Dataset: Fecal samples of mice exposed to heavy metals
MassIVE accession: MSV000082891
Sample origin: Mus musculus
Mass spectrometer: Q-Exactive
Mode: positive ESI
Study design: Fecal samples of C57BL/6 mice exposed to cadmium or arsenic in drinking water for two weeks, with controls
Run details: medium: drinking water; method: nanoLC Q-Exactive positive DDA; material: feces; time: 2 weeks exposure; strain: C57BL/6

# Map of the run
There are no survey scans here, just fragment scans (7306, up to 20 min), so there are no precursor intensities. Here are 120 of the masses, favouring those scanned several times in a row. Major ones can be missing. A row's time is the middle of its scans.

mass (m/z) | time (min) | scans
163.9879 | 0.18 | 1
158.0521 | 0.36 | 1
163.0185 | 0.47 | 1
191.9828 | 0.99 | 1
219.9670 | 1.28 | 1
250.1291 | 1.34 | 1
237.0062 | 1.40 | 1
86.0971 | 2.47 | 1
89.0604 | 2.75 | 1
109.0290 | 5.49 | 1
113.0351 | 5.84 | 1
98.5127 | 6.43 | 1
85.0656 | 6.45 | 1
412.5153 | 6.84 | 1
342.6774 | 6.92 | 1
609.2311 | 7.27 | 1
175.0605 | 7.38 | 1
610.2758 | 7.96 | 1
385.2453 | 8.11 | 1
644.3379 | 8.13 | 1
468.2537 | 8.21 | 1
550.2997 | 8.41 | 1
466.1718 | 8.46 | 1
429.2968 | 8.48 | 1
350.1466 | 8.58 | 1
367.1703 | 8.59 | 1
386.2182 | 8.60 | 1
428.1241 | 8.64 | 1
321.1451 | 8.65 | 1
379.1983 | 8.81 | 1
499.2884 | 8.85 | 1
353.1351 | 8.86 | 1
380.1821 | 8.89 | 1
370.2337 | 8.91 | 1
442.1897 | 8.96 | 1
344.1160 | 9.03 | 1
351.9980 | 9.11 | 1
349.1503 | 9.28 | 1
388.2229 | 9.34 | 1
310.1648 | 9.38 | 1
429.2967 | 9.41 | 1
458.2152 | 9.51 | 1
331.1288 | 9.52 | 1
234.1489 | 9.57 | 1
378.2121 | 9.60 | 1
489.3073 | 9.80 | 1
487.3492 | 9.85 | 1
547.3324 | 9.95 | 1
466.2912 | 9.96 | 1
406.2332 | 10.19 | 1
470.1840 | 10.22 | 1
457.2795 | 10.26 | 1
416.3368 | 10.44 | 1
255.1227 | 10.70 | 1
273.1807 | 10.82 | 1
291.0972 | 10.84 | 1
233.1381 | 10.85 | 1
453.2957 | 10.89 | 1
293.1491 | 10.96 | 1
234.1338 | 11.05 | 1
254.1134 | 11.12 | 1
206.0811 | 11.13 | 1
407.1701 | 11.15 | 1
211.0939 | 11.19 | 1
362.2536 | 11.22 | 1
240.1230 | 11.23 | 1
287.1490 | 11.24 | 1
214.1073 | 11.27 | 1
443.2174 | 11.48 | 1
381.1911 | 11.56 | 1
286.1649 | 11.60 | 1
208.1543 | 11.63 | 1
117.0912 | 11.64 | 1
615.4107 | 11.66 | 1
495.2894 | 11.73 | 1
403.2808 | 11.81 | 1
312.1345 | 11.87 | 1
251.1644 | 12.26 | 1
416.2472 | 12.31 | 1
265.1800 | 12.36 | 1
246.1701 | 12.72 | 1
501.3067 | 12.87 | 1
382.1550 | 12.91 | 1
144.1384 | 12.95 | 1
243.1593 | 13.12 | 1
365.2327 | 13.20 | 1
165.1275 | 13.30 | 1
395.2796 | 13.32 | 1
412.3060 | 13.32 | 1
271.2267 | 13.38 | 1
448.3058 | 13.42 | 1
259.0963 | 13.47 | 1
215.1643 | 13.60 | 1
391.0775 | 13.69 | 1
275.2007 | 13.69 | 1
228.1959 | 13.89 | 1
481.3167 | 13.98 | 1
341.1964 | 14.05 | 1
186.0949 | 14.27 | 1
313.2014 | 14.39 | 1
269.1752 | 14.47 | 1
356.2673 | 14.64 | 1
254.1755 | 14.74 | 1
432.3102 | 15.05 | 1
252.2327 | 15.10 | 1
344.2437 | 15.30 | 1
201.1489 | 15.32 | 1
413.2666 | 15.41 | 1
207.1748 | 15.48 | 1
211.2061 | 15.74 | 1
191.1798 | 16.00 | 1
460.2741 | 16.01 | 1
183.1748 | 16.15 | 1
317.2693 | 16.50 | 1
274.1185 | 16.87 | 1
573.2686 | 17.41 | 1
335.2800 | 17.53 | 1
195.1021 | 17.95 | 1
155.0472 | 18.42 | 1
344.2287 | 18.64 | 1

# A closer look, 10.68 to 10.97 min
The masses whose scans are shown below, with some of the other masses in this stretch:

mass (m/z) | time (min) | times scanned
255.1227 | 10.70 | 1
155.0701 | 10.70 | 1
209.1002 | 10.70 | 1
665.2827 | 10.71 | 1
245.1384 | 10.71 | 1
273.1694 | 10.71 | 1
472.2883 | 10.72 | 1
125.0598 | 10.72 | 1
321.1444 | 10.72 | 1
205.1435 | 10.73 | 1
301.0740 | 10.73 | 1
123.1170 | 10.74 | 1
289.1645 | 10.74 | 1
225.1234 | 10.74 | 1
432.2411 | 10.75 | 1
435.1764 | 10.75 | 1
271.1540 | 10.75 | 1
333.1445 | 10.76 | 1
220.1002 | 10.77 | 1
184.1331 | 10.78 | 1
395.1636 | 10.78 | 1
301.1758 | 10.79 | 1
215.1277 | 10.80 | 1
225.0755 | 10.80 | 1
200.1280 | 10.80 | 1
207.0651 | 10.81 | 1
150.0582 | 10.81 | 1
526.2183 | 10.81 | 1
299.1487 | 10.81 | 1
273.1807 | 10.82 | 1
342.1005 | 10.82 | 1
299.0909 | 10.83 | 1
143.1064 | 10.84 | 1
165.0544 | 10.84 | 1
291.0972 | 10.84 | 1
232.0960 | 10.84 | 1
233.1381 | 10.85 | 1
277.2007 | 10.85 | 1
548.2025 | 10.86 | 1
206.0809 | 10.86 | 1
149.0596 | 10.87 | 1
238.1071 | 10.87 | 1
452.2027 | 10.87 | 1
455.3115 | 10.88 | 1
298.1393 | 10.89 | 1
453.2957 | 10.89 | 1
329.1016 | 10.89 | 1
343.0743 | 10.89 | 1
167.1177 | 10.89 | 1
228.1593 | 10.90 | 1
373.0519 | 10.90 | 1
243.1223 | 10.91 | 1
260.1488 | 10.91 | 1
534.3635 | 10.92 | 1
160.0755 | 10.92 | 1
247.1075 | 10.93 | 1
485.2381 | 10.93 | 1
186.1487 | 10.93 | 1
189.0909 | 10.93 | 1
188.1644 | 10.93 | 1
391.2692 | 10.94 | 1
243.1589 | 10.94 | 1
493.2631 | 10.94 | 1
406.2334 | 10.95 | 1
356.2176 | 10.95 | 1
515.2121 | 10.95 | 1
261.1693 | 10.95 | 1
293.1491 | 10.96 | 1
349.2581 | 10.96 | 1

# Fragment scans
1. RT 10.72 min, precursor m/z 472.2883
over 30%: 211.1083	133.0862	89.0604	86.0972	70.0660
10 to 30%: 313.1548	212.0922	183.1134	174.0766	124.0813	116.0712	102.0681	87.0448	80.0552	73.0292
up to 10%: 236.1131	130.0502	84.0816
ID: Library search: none. No formula scored well. Fragments with one fitting formula: 130.0502 C5H8NO3+, 116.0712 C5H10NO2+, 89.0604 C4H9O2+, 87.0448 C4H7O2+, 86.0972 C5H12N+, 84.0816 C5H10N+, 73.0292 C3H5O2+, 70.0660 C4H8N+. Often a marker: 89.0604 (polyethylene glycol unit), 86.0972 (leucine or isoleucine immonium), 70.0660 (proline immonium); isomers are possible.

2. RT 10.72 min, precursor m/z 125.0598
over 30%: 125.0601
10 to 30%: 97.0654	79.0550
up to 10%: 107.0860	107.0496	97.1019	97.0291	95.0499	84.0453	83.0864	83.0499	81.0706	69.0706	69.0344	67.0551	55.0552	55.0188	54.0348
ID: The ion is C7H9O2+. Estimated probability 1.00.
Assigned peaks: 55.0188 = C3H3O+ (C4H6O lost); 55.0552 = C4H7+ (C3H2O2 lost); 67.0551 = C5H7+ (C2H2O2 lost); 69.0344 = C4H5O+ (C3H4O lost); 69.0706 = C5H9+ (C2O2 lost); 79.0550 = C6H7+ (CH2O2 lost); 81.0706 = C6H9+ (CO2 lost); 83.0499 = C5H7O+ (C2H2O lost); 95.0499 = C6H7O+ (CH2O lost); 97.0291 = C5H5O2+ (C2H4 lost); 97.0654 = C6H9O+ (CO lost); 107.0496 = C7H7O+ (H2O lost); 125.0601 = precursor

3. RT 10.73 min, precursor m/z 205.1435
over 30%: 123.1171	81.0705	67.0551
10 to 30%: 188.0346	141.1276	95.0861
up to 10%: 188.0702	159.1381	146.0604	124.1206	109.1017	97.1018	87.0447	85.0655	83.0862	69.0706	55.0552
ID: Likely formula C10H20O4 ([M+H]+, ion C10H21O4+). Estimated probability 0.99.
Assigned peaks: 55.0552 = C4H7+ (C6H14O4 lost); 67.0551 = C5H7+; 81.0705 = C6H9+; 83.0862 = C6H11+ (C4H10O4 lost); 95.0861 = C7H11+; 109.1017 = C8H13+; 123.1171 = C9H15+; 141.1276 = C9H17O+ (CH2O2 + H2O lost); 159.1381 = C9H19O2+ (CH2O2 lost)
Ranked candidates for C10H20O4 [M+H]+: 2,10-dihydroxydecanoic acid, O=C(O)C(O)CCCCCCCCO, p=0.16; none of these, p=0.84

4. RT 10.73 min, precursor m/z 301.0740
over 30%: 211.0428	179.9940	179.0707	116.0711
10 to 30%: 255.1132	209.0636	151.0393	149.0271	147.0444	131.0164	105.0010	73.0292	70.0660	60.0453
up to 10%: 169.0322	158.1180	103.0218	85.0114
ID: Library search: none. No formula scored well. Fragments with one fitting formula: 73.0292 C3H5O2+, 70.0660 C4H8N+, 60.0453 C2H6NO+.

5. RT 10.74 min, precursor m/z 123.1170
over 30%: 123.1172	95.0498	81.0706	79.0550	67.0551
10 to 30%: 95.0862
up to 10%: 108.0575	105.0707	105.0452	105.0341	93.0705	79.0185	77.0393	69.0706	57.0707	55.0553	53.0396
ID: The ion is C9H15+. Possibly formed in the source. Estimated probability 1.00.
Assigned peaks: 55.0553 = C4H7+ (C5H8 lost); 67.0551 = C5H7+ (C4H8 lost); 79.0550 = C6H7+ (C3H8 lost); 81.0706 = C6H9+ (C3H6 lost); 93.0705 = C7H9+ (C2H6 lost); 95.0862 = C7H11+ (C2H4 lost); 123.1172 = precursor

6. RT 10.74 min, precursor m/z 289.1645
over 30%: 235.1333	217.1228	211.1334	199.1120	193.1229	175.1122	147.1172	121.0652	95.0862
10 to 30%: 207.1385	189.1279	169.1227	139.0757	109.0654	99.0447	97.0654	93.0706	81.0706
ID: Likely formula C14H24O6 ([M+H]+, ion C14H25O6+). Estimated probability 0.99.
Assigned peaks: 81.0706 = C6H9+; 93.0706 = C7H9+ (C7H16O6 lost); 95.0862 = C7H11+ (C7H14O6 lost); 97.0654 = C6H9O+ (C8H16O5 lost); 99.0447 = C5H7O2+ (C9H18O4 lost); 109.0654 = C7H9O+ (C7H16O5 lost); 121.0652 = C8H9O+; 139.0757 = C8H11O2+ (C6H14O4 lost); 147.1172 = C11H15+; 169.1227 = C10H17O2+ (C4H8O4 lost); 175.1122 = C12H15O+; 189.1279 = C13H17O+; 193.1229 = C12H17O2+; 199.1120 = C14H15O+; 207.1385 = C13H19O2+; 211.1334 = C12H19O3+ (C2H6O3 lost); 217.1228 = C14H17O2+; 235.1333 = C14H19O3+ (3 H2O lost)
Ranked candidates for C14H24O6 [M+H]+: 3,10-dihydroxy-4,9-dimethyldodec-6-enedioic acid, CC(CC=CCC(C)C(O)CC(=O)O)C(O)CC(=O)O, p=0.30; none of these, p=0.70

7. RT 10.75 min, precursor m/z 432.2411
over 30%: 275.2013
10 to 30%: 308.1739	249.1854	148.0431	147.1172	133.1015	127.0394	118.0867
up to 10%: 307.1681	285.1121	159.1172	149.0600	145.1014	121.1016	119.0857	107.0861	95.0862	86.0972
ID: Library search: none. No formula scored well. Fragments with one fitting formula: 159.1172 C12H15+, 147.1172 C11H15+, 145.1014 C11H13+, 133.1015 C10H13+, 121.1016 C9H13+, 119.0857 C9H11+, 118.0867 C5H12NO2+, 107.0861 C8H11+, 95.0862 C7H11+, 86.0972 C5H12N+.

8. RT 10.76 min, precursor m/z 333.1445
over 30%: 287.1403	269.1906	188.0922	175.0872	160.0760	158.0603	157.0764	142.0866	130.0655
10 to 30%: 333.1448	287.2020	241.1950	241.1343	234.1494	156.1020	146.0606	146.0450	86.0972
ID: Likely formula C17H20N2O5 ([M+H]+, ion C17H21N2O5+). Estimated probability 0.73.
Assigned peaks: 86.0972 = C5H12N+; 130.0655 = C9H8N+; 142.0866 = C7H12NO2+ (C10H9NO3 lost); 146.0450 = C5H8NO4+ (C12H13NO lost); 146.0606 = C9H8NO+ (C8H13NO4 lost); 156.1020 = C8H14NO2+ (C9H7NO3 lost); 157.0764 = C10H9N2+ (C7H12O5 lost); 158.0603 = C10H8NO+ (C7H13NO4 lost); 160.0760 = C10H10NO+ (C7H11NO4 lost); 175.0872 = C10H11N2O+ (C7H10O4 lost); 188.0922 = C8H14NO4+ (C9H7NO lost); 234.1494 = C14H20NO2+ (C3HNO3 lost); 241.1343 = C15H17N2O+ (C2H4O4 lost); 287.1403 = C16H19N2O3+ (CH2O2 lost); 333.1448 = precursor
Ranked candidates for C17H20N2O5 [M+H]+: CC(C)CC1(C(=O)O)NC(C(=O)O)CC12C(=O)Nc1ccccc12 (in silico), p=0.12; none of these, p=0.88

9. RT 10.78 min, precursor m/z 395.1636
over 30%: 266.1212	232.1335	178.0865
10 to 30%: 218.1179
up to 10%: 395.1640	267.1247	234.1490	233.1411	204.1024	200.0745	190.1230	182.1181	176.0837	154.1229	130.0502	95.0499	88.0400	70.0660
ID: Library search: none. Tentative formulas, best first: C19H27N2O5S+, score 0.25. Neutral losses: C5H7NO3 to 266.1212. Fragments with one fitting formula: 130.0502 C5H8NO3+, 88.0400 C3H6NO2+, 70.0660 C4H8N+.

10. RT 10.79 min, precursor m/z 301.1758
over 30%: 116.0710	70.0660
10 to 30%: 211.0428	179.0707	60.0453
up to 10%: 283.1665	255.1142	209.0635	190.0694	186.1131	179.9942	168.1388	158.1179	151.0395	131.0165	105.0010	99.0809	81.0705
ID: Likely formula C14H24N2O5 ([M+H]+, ion C14H25N2O5+). Estimated probability 0.85. Class: Carboxylic acids and derivatives.
Assigned peaks: 60.0453 = C2H6NO+; 70.0660 = C4H8N+; 116.0710 = C5H10NO2+ (C9H15NO3 lost); 151.0395 = C8H7O3+; 158.1179 = C8H16NO2+ (C6H9NO3 lost); 168.1388 = C10H18NO+ (C4H7NO4 lost); 186.1131 = C9H16NO3+ (C5H9NO2 lost); 283.1665 = C14H23N2O4+ (H2O lost)

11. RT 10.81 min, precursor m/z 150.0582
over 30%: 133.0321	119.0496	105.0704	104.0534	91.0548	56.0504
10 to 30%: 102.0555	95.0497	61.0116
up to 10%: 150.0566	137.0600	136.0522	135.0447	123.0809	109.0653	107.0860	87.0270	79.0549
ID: The ion is C5H12NO2S+. Possibly formed in the source. Some main peaks are unassigned, so the spectrum may be mixed.

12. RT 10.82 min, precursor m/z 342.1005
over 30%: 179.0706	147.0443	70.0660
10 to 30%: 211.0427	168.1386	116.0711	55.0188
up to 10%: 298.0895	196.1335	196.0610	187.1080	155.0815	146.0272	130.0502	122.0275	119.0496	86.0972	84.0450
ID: Likely formula C15H19NO6S ([M+H]+, ion C15H20NO6S+). Estimated probability 0.83. Class: Carboxylic acids and derivatives.
Assigned peaks: 55.0188 = C3H3O+; 70.0660 = C4H8N+; 86.0972 = C5H12N+; 116.0711 = C5H10NO2+; 119.0496 = C8H7O+; 122.0275 = C3H8NO2S+; 130.0502 = C5H8NO3+; 147.0443 = C9H7O2+ (C6H13NO4S lost); 179.0706 = C10H11O3+ (C5H9NO3S lost); 196.0610 = C9H10NO4+ (C6H10O2S lost); 196.1335 = C11H18NO2+ (C4H2O4S lost); 211.0427 = C10H11O3S+ (C5H9NO3 lost)

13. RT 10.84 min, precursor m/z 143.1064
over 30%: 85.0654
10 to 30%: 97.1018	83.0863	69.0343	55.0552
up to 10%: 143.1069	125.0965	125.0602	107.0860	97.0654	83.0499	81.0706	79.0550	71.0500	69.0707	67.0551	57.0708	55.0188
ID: Best ion formula, uncertain: C8H15O2+. This scan alone may not settle the call. Estimated probability 0.79.
Assigned peaks: 55.0552 = C4H7+ (C4H8O2 lost); 57.0708 = C4H9+ (C4H6O2 lost); 67.0551 = C5H7+ (C3H8O2 lost); 69.0343 = C4H5O+ (C4H10O lost); 69.0707 = C5H9+ (C3H6O2 lost); 83.0863 = C6H11+ (C2H4O2 lost); 85.0654 = C5H9O+ (C3H6O lost); 97.0654 = C6H9O+ (C2H6O lost); 97.1018 = C7H13+ (CH2O2 lost); 125.0965 = C8H13O+ (H2O lost); 143.1069 = precursor

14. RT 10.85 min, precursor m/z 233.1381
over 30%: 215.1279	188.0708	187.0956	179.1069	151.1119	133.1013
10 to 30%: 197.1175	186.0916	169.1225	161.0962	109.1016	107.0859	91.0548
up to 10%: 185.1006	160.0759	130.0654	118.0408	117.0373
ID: [M+H]+ of C11H20O5; a weak lead is 3-hydroxyundecanedioic acid, O=C(O)CCCCCCCC(O)CC(=O)O or something close to it. Estimated probability 0.51.
Assigned peaks: 91.0548 = C7H7+; 107.0859 = C8H11+; 109.1016 = C8H13+ (C3H8O5 lost); 133.1013 = C10H13+; 151.1119 = C10H15O+; 161.0962 = C11H13O+; 169.1225 = C10H17O2+ (CH2O2 + H2O lost); 179.1069 = C11H15O2+ (3 H2O lost); 197.1175 = C11H17O3+ (2 H2O lost); 215.1279 = C11H19O4+ (H2O lost)
Ranked candidates for C11H20O5 [M+H]+: 3-hydroxyundecanedioic acid, O=C(O)CCCCCCCC(O)CC(=O)O, p=0.32; none of these, p=0.68

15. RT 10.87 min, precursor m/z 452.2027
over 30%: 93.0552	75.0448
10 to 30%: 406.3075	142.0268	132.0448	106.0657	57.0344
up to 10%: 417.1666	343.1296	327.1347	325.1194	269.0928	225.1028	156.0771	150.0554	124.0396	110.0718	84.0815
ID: Likely formula C21H26N2O8 ([M+NH4]+, ion C21H30N3O8+). Estimated probability 0.92. Class: Benzene and substituted derivatives.
Assigned peaks: 57.0344 = C3H5O+; 75.0448 = C3H7O2+; 84.0815 = C5H10N+; 93.0552 = C3H9O3+; 106.0657 = C7H8N+; 110.0718 = C5H8N3+; 132.0448 = C8H6NO+; 142.0268 = C6H6O4+•; 150.0554 = C8H8NO2+; 156.0771 = C6H10N3O2+; 225.1028 = C14H13N2O+; 325.1194 = C18H17N2O4+; 343.1296 = C18H19N2O5+; 417.1666 = C21H25N2O7+ (H2O + NH3 lost)
Ranked candidates for C21H26N2O8 [M+NH4]+: O=C(Nc1ccc(Cc2ccc(NC(=O)OCC(O)CO)cc2)cc1)OCC(O)CO (in silico), p=0.21; O=C(Nc1ccc(Cc2ccc(NC(=O)OC(CO)CO)cc2)cc1)OC(CO)CO, p=0.06; none of these, p=0.73

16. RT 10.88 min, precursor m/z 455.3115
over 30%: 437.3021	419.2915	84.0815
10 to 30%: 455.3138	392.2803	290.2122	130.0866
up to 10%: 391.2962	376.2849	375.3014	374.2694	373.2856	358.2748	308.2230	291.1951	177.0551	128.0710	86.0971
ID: The ion is C24H43N2O6+. Estimated probability 0.99.
Assigned peaks: 84.0815 = C5H10N+; 86.0971 = C5H12N+; 128.0710 = C6H10NO2+; 130.0866 = C6H12NO2+; 177.0551 = C10H9O3+; 290.2122 = C18H28NO2+ (C6H15NO4 lost); 291.1951 = C18H27O3+ (C6H16N2O3 lost); 308.2230 = C18H30NO3+ (C6H13NO3 lost); 358.2748 = C23H36NO2+; 373.2856 = C23H37N2O2+; 374.2694 = C23H36NO3+; 375.3014 = C23H39N2O2+ (CH4O4 lost); 376.2849 = C23H38NO3+ (CH5NO3 lost); 391.2962 = C23H39N2O3+ (CH2O2 + H2O lost); 392.2803 = C23H38NO4+ (CH5NO2 lost); 419.2915 = C24H39N2O4+ (2 H2O lost); 437.3021 = C24H41N2O5+ (H2O lost); 455.3138 = precursor

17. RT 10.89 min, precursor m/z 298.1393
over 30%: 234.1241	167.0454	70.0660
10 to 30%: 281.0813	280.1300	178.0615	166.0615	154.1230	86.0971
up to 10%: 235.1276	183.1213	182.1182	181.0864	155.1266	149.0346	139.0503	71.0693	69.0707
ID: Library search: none. Tentative formulas, best first: C13H20N3O5+, score 0.81. Top candidate: [M+H]+ of C13H19N3O5. Under C13H20N3O5+: fragment formulas: 280.1300 C13H18N3O4+, 234.1241 C12H16N3O2+, 182.1182 C10H16NO2+, 181.0864 C10H13O3+, 178.0615 C8H8N3O2+, 167.0454 C7H7N2O3+, 166.0615 C7H8N3O2+, 154.1230 C9H16NO+, 86.0971 C5H12N+, 70.0660 C4H8N+. Neutral losses: H2O to 280.1300, CH2O2 + H2O to 234.1241.

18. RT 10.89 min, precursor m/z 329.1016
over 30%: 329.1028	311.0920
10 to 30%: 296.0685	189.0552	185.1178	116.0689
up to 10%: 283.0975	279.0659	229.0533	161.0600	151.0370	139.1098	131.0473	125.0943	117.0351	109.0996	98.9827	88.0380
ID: Best ion formula, uncertain: C18H17O6+. Estimated probability 0.59.
Assigned peaks: 161.0600 = C10H9O2+ (C8H8O4 lost); 189.0552 = C11H9O3+ (C7H8O3 lost); 279.0659 = C17H11O4+; 283.0975 = C17H15O4+ (CH2O2 lost); 296.0685 = C17H12O5+•; 311.0920 = C18H15O5+ (H2O lost); 329.1028 = precursor

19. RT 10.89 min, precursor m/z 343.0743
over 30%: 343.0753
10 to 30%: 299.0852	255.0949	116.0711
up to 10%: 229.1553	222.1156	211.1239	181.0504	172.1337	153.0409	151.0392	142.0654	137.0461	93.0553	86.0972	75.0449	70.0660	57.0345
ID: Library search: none. Tentative formulas, best first: C17H15N2O4S+, score 0.60. Top candidate: [M+H]+ of C17H14N2O4S. Under C17H15N2O4S+: fragment formulas: 299.0852 C16H15N2O2S+, 255.0949 C15H15N2S+, 211.1239 C14H15N2+, 181.0504 C9H9O4+, 151.0392 C8H7O3+, 142.0654 C10H8N+, 75.0449 C3H7O2+, 70.0660 C4H8N+, 57.0345 C3H5O+. Neutral losses: CO2 to 299.0852.

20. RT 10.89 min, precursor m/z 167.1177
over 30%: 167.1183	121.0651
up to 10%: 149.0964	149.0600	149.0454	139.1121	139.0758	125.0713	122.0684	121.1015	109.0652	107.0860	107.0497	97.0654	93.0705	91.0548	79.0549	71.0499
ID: The ion is C9H15N2O+. Estimated probability 0.98.
Assigned peaks: 93.0705 = C7H9+ (C2H6N2O lost); 107.0860 = C8H11+ (CH4N2O lost); 109.0652 = C7H9O+ (C2H6N2 lost); 121.0651 = C8H9O+ (CH6N2 lost); 167.1183 = precursor

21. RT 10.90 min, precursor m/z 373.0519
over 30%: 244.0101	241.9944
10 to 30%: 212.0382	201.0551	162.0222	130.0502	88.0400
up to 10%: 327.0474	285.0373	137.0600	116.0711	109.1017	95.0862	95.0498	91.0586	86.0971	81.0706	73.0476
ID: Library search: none. Tentative formulas, best first: C13H13N2O11+, score 0.68; C14H17N2O6S2+, score 0.29. Top candidate: [M+H]+ of C13H12N2O11. Under C13H13N2O11+: peaks explained: 327.0474 C12H11N2O9+, 285.0373 C10H9N2O8+, 244.0101 C8H6NO8+, 201.0551 C12H9O3+, 137.0600 C8H9O2+, 130.0502 C5H8NO3+, 95.0498 C6H7O+, 88.0400 C3H6NO2+, 81.0706 C6H9+. Neutral losses: C5H7NO3 to 244.0101.

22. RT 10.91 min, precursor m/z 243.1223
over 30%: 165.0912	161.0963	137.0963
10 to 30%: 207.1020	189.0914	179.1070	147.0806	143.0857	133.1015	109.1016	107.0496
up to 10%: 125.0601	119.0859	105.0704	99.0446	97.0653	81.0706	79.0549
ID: Likely formula C12H18O5 ([M+H]+, ion C12H19O5+). Estimated probability 0.86.
Assigned peaks: 79.0549 = C6H7+ (C6H12O5 lost); 81.0706 = C6H9+ (C6H10O5 lost); 97.0653 = C6H9O+ (C6H10O4 lost); 99.0446 = C5H7O2+ (C7H12O3 lost); 105.0704 = C8H9+ (C4H10O5 lost); 107.0496 = C7H7O+ (C5H12O4 lost); 109.1016 = C8H13+ (C4H6O5 lost); 119.0859 = C9H11+ (C3H8O5 lost); 125.0601 = C7H9O2+ (C5H10O3 lost); 133.1015 = C10H13+ (C2H6O5 lost); 137.0963 = C9H13O+ (C3H6O4 lost); 143.0857 = C11H11+; 147.0806 = C10H11O+; 161.0963 = C11H13O+; 165.0912 = C10H13O2+ (C2H6O3 lost); 179.1070 = C11H15O2+ (CH2O2 + H2O lost); 189.0914 = C12H13O2+ (3 H2O lost); 207.1020 = C12H15O3+ (2 H2O lost)

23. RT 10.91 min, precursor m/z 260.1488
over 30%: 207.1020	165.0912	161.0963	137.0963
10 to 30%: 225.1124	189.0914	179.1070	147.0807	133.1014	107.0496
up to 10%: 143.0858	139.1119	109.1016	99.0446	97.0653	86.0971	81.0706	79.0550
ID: Likely formula C12H18O5 ([M+NH4]+, ion C12H22NO5+). Estimated probability 0.99.
Assigned peaks: 79.0550 = C6H7+ (C6H15NO5 lost); 81.0706 = C6H9+ (C6H13NO5 lost); 97.0653 = C6H9O+ (C6H13NO4 lost); 99.0446 = C5H7O2+ (C7H15NO3 lost); 107.0496 = C7H7O+; 109.1016 = C8H13+ (C4H9NO5 lost); 133.1014 = C10H13+; 137.0963 = C9H13O+ (C3H9NO4 lost); 139.1119 = C9H15O+ (C3H7NO4 lost); 143.0858 = C11H11+; 147.0807 = C10H11O+; 161.0963 = C11H13O+; 165.0912 = C10H13O2+; 179.1070 = C11H15O2+; 189.0914 = C12H13O2+; 207.1020 = C12H15O3+ (2 H2O + NH3 lost); 225.1124 = C12H17O4+ (H2O + NH3 lost)

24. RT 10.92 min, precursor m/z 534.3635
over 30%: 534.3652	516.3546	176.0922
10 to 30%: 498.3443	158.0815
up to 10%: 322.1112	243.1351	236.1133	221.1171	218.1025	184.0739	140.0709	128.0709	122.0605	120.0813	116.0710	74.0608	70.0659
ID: Best ion formula, uncertain: C27H52NO9+. Estimated probability 0.57.
Assigned peaks: 70.0659 = C4H8N+; 74.0608 = C3H8NO+; 116.0710 = C5H10NO2+; 120.0813 = C8H10N+; 122.0605 = C7H8NO+; 128.0709 = C6H10NO2+; 140.0709 = C7H10NO2+; 158.0815 = C7H12NO3+; 176.0922 = C7H14NO4+; 218.1025 = C9H16NO5+; 221.1171 = C13H17O3+; 236.1133 = C9H18NO6+; 498.3443 = C27H48NO7+ (2 H2O lost); 516.3546 = C27H50NO8+ (H2O lost); 534.3652 = precursor

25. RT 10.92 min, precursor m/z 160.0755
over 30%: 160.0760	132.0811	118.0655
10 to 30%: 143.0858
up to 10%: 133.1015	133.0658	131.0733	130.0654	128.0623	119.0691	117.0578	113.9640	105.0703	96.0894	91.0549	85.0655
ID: The ion is C10H10NO+. Estimated probability 1.00. Class: Indoles and derivatives. Possibly formed in the source.
Assigned peaks: 105.0703 = C8H9+ (C2HNO lost); 118.0655 = C8H8N+ (C2H2O lost); 132.0811 = C9H10N+ (CO lost); 160.0760 = precursor

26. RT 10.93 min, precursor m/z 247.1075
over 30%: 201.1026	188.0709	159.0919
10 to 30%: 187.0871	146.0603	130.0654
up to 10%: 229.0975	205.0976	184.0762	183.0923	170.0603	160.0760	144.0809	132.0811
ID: [M+H]+, C13H14N2O3, CC(=O)NC(Cc1c[nH]c2ccccc12)C(=O)O, N-Acetyltryptophan [level 2]. Class: Organic acids and derivatives > Carboxylic acids and derivatives.
Assigned peaks: 130.0654 = C9H8N+ indolylmethyl (quinolinium); 132.0811 = C9H10N+ (piece *Cc1c[nH]c2ccccc12); 144.0809 = C10H10N+ (C3H5NO3 lost); 146.0603 = C9H8NO+ (C4H7NO2 lost); 159.0919 = C10H11N2+ tryptophan immonium; 160.0760 = C10H10NO+ (C3H5NO2 lost); 170.0603 = C11H8NO+ (C2H7NO2 lost); 183.0923 = C12H11N2+ (CH2O2 + H2O lost); 184.0762 = C12H10NO+ (CH5NO2 lost); 187.0871 = C11H11N2O+ (C2H4O2 lost); 188.0709 = C11H10NO2+ (piece *C(Cc1c[nH]c2ccccc12)C(=O)O); 201.1026 = C12H13N2O+ (CH2O2 lost); 205.0976 = C11H13N2O2+ (C2H2O lost); 229.0975 = C13H13N2O2+ (H2O lost)

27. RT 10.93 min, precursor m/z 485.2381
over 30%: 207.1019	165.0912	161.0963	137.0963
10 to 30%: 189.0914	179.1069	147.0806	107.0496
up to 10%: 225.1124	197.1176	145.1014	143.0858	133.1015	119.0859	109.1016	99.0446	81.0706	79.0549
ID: Comes out with scan 23, and together they fit one molecule, C12H18O5, as [M+NH4]+ there and [2M+H]+ here. So this ion is probably C24H37O10+.
Assigned peaks: 99.0446 = C5H7O2+; 107.0496 = C7H7O+; 109.1016 = C8H13+; 133.1015 = C10H13+; 137.0963 = C9H13O+; 143.0858 = C11H11+; 147.0806 = C10H11O+; 161.0963 = C11H13O+; 165.0912 = C10H13O2+; 179.1069 = C11H15O2+; 189.0914 = C12H13O2+; 207.1019 = C12H15O3+; 225.1124 = C12H17O4+

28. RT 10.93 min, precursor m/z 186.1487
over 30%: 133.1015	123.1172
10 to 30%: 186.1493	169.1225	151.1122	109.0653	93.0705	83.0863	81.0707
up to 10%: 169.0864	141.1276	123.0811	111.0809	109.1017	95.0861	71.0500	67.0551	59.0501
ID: The ion is C10H20NO2+. Estimated probability 0.99.
Assigned peaks: 59.0501 = C3H7O+ (C7H13NO lost); 67.0551 = C5H7+ (C5H13NO2 lost); 71.0500 = C4H7O+ (C6H13NO lost); 81.0707 = C6H9+ (C4H11NO2 lost); 83.0863 = C6H11+ (C4H9NO2 lost); 93.0705 = C7H9+; 95.0861 = C7H11+ (C3H9NO2 lost); 109.0653 = C7H9O+; 109.1017 = C8H13+ (C2H7NO2 lost); 111.0809 = C7H11O+ (C3H9NO lost); 123.0811 = C8H11O+; 123.1172 = C9H15+ (CH5NO2 lost); 133.1015 = C10H13+ (2 H2O + NH3 lost); 141.1276 = C9H17O+ (CH3NO lost); 151.1122 = C10H15O+ (H2O + NH3 lost); 169.1225 = C10H17O2+ (NH3 lost); 186.1493 = precursor

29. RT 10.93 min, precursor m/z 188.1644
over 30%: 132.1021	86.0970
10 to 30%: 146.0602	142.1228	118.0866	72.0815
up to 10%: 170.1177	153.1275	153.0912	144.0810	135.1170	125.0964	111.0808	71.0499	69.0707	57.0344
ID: Likely formula C10H21NO2 ([M+H]+, ion C10H22NO2+). Estimated probability 0.94. Class: Carboxylic acids and derivatives.
Assigned peaks: 57.0344 = C3H5O+ (C7H17NO lost); 72.0815 = C4H10N+ (C6H12O2 lost); 86.0970 = C5H12N+ (C5H10O2 lost); 111.0808 = C7H11O+; 118.0866 = C5H12NO2+ (C5H10 lost); 125.0964 = C8H13O+; 132.1021 = C6H14NO2+ (C4H8 lost); 142.1228 = C8H16NO+ (C2H6O lost)

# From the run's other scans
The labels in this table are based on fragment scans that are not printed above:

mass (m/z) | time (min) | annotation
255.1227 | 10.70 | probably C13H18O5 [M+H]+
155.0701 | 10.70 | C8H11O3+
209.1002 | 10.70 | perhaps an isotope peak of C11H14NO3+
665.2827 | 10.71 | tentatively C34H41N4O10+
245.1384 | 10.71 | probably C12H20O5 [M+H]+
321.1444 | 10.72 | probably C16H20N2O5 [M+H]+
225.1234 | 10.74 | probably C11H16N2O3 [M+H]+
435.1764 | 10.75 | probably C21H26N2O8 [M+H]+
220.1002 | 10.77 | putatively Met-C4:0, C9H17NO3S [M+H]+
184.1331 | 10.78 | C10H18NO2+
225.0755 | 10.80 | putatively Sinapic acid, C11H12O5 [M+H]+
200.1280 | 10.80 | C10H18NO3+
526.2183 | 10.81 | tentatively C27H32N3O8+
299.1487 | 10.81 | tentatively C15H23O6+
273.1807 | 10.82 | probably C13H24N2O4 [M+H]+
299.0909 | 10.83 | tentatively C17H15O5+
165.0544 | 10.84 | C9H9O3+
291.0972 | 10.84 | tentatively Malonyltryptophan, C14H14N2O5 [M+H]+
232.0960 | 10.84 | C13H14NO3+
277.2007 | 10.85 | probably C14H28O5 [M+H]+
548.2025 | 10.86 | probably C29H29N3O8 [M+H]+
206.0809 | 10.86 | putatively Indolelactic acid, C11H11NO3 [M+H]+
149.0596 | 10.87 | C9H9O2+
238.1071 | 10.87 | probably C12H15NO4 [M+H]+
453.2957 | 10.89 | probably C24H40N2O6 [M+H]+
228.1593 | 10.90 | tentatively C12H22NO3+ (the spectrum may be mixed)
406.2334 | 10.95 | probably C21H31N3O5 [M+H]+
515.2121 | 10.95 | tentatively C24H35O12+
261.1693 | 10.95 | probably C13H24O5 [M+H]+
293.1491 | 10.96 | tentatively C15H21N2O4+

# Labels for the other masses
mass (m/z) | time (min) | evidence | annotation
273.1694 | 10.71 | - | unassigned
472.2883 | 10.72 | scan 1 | unassigned
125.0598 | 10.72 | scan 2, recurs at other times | C7H9O2+ (perhaps background, or a peak's tail)
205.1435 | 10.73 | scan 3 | probably C10H20O4 [M+H]+
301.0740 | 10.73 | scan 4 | unassigned
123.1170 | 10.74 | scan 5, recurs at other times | C9H15+ (perhaps background, or a peak's tail)
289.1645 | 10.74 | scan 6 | probably C14H24O6 [M+H]+
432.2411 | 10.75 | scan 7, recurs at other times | unassigned (perhaps background, or a peak's tail)
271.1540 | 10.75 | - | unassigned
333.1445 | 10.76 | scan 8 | probably C17H20N2O5 [M+H]+
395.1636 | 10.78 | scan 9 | unassigned
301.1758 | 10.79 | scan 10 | probably C14H24N2O5 [M+H]+
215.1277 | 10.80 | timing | probably [M+H-H2O]+ of the molecule that gives 233.1381 (tentatively 3-hydroxyundecanedioic acid or an isomer)
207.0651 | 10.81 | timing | probably [M+H-H2O]+ of the molecule that gives 225.0755 (putatively Sinapic acid)
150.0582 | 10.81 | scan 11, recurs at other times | probably C5H12NO2S+ (the spectrum may be mixed) (perhaps background, or a peak's tail)
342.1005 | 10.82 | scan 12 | probably C15H19NO6S [M+H]+
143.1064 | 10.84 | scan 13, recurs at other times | tentatively C8H15O2+ (perhaps background, or a peak's tail)
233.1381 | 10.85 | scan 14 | tentatively 3-hydroxyundecanedioic acid or an isomer, C11H20O5 [M+H]+
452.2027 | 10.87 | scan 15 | probably C21H26N2O8 [M+NH4]+
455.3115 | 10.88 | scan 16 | C24H43N2O6+
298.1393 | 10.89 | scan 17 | unassigned
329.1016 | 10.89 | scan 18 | tentatively C18H17O6+
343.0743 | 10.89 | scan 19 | unassigned
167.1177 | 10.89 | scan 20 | C9H15N2O+
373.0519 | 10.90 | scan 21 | unassigned
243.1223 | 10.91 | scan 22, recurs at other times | probably C12H18O5 [M+H]+ (perhaps background, or a peak's tail)
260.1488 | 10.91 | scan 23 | probably C12H18O5 [M+NH4]+
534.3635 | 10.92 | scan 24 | tentatively C27H52NO9+
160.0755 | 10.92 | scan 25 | C10H10NO+
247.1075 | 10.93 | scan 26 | putatively N-Acetyltryptophan, C13H14N2O3 [M+H]+
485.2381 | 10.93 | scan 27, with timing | probably [2M+H]+ of the molecule that gives 260.1488 (C12H18O5)
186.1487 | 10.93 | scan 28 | C10H20NO2+
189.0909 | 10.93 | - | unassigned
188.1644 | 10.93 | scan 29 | probably C10H21NO2 [M+H]+
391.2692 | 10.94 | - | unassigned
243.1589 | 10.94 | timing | probably [M+H-H2O]+ of the molecule that gives 261.1693 (C13H24O5)
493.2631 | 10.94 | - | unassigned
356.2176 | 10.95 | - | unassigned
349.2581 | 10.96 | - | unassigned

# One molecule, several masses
- At 10.80 min, 2 masses probably come from one molecule, putatively Sinapic acid (C11H12O5): 225.0755 [M+H]+ and 207.0651 [M+H-H2O]+.
- At 10.85 min, 2 masses probably come from one molecule, tentatively 3-hydroxyundecanedioic acid or an isomer (C11H20O5): 233.1381 [M+H]+ and 215.1277 [M+H-H2O]+.
- At 10.91 min, 2 masses probably come from one molecule, C12H18O5: 260.1488 [M+NH4]+ and 485.2381 [2M+H]+.
- At 10.95 min, 2 masses probably come from one molecule, C13H24O5: 261.1693 [M+H]+ and 243.1589 [M+H-H2O]+.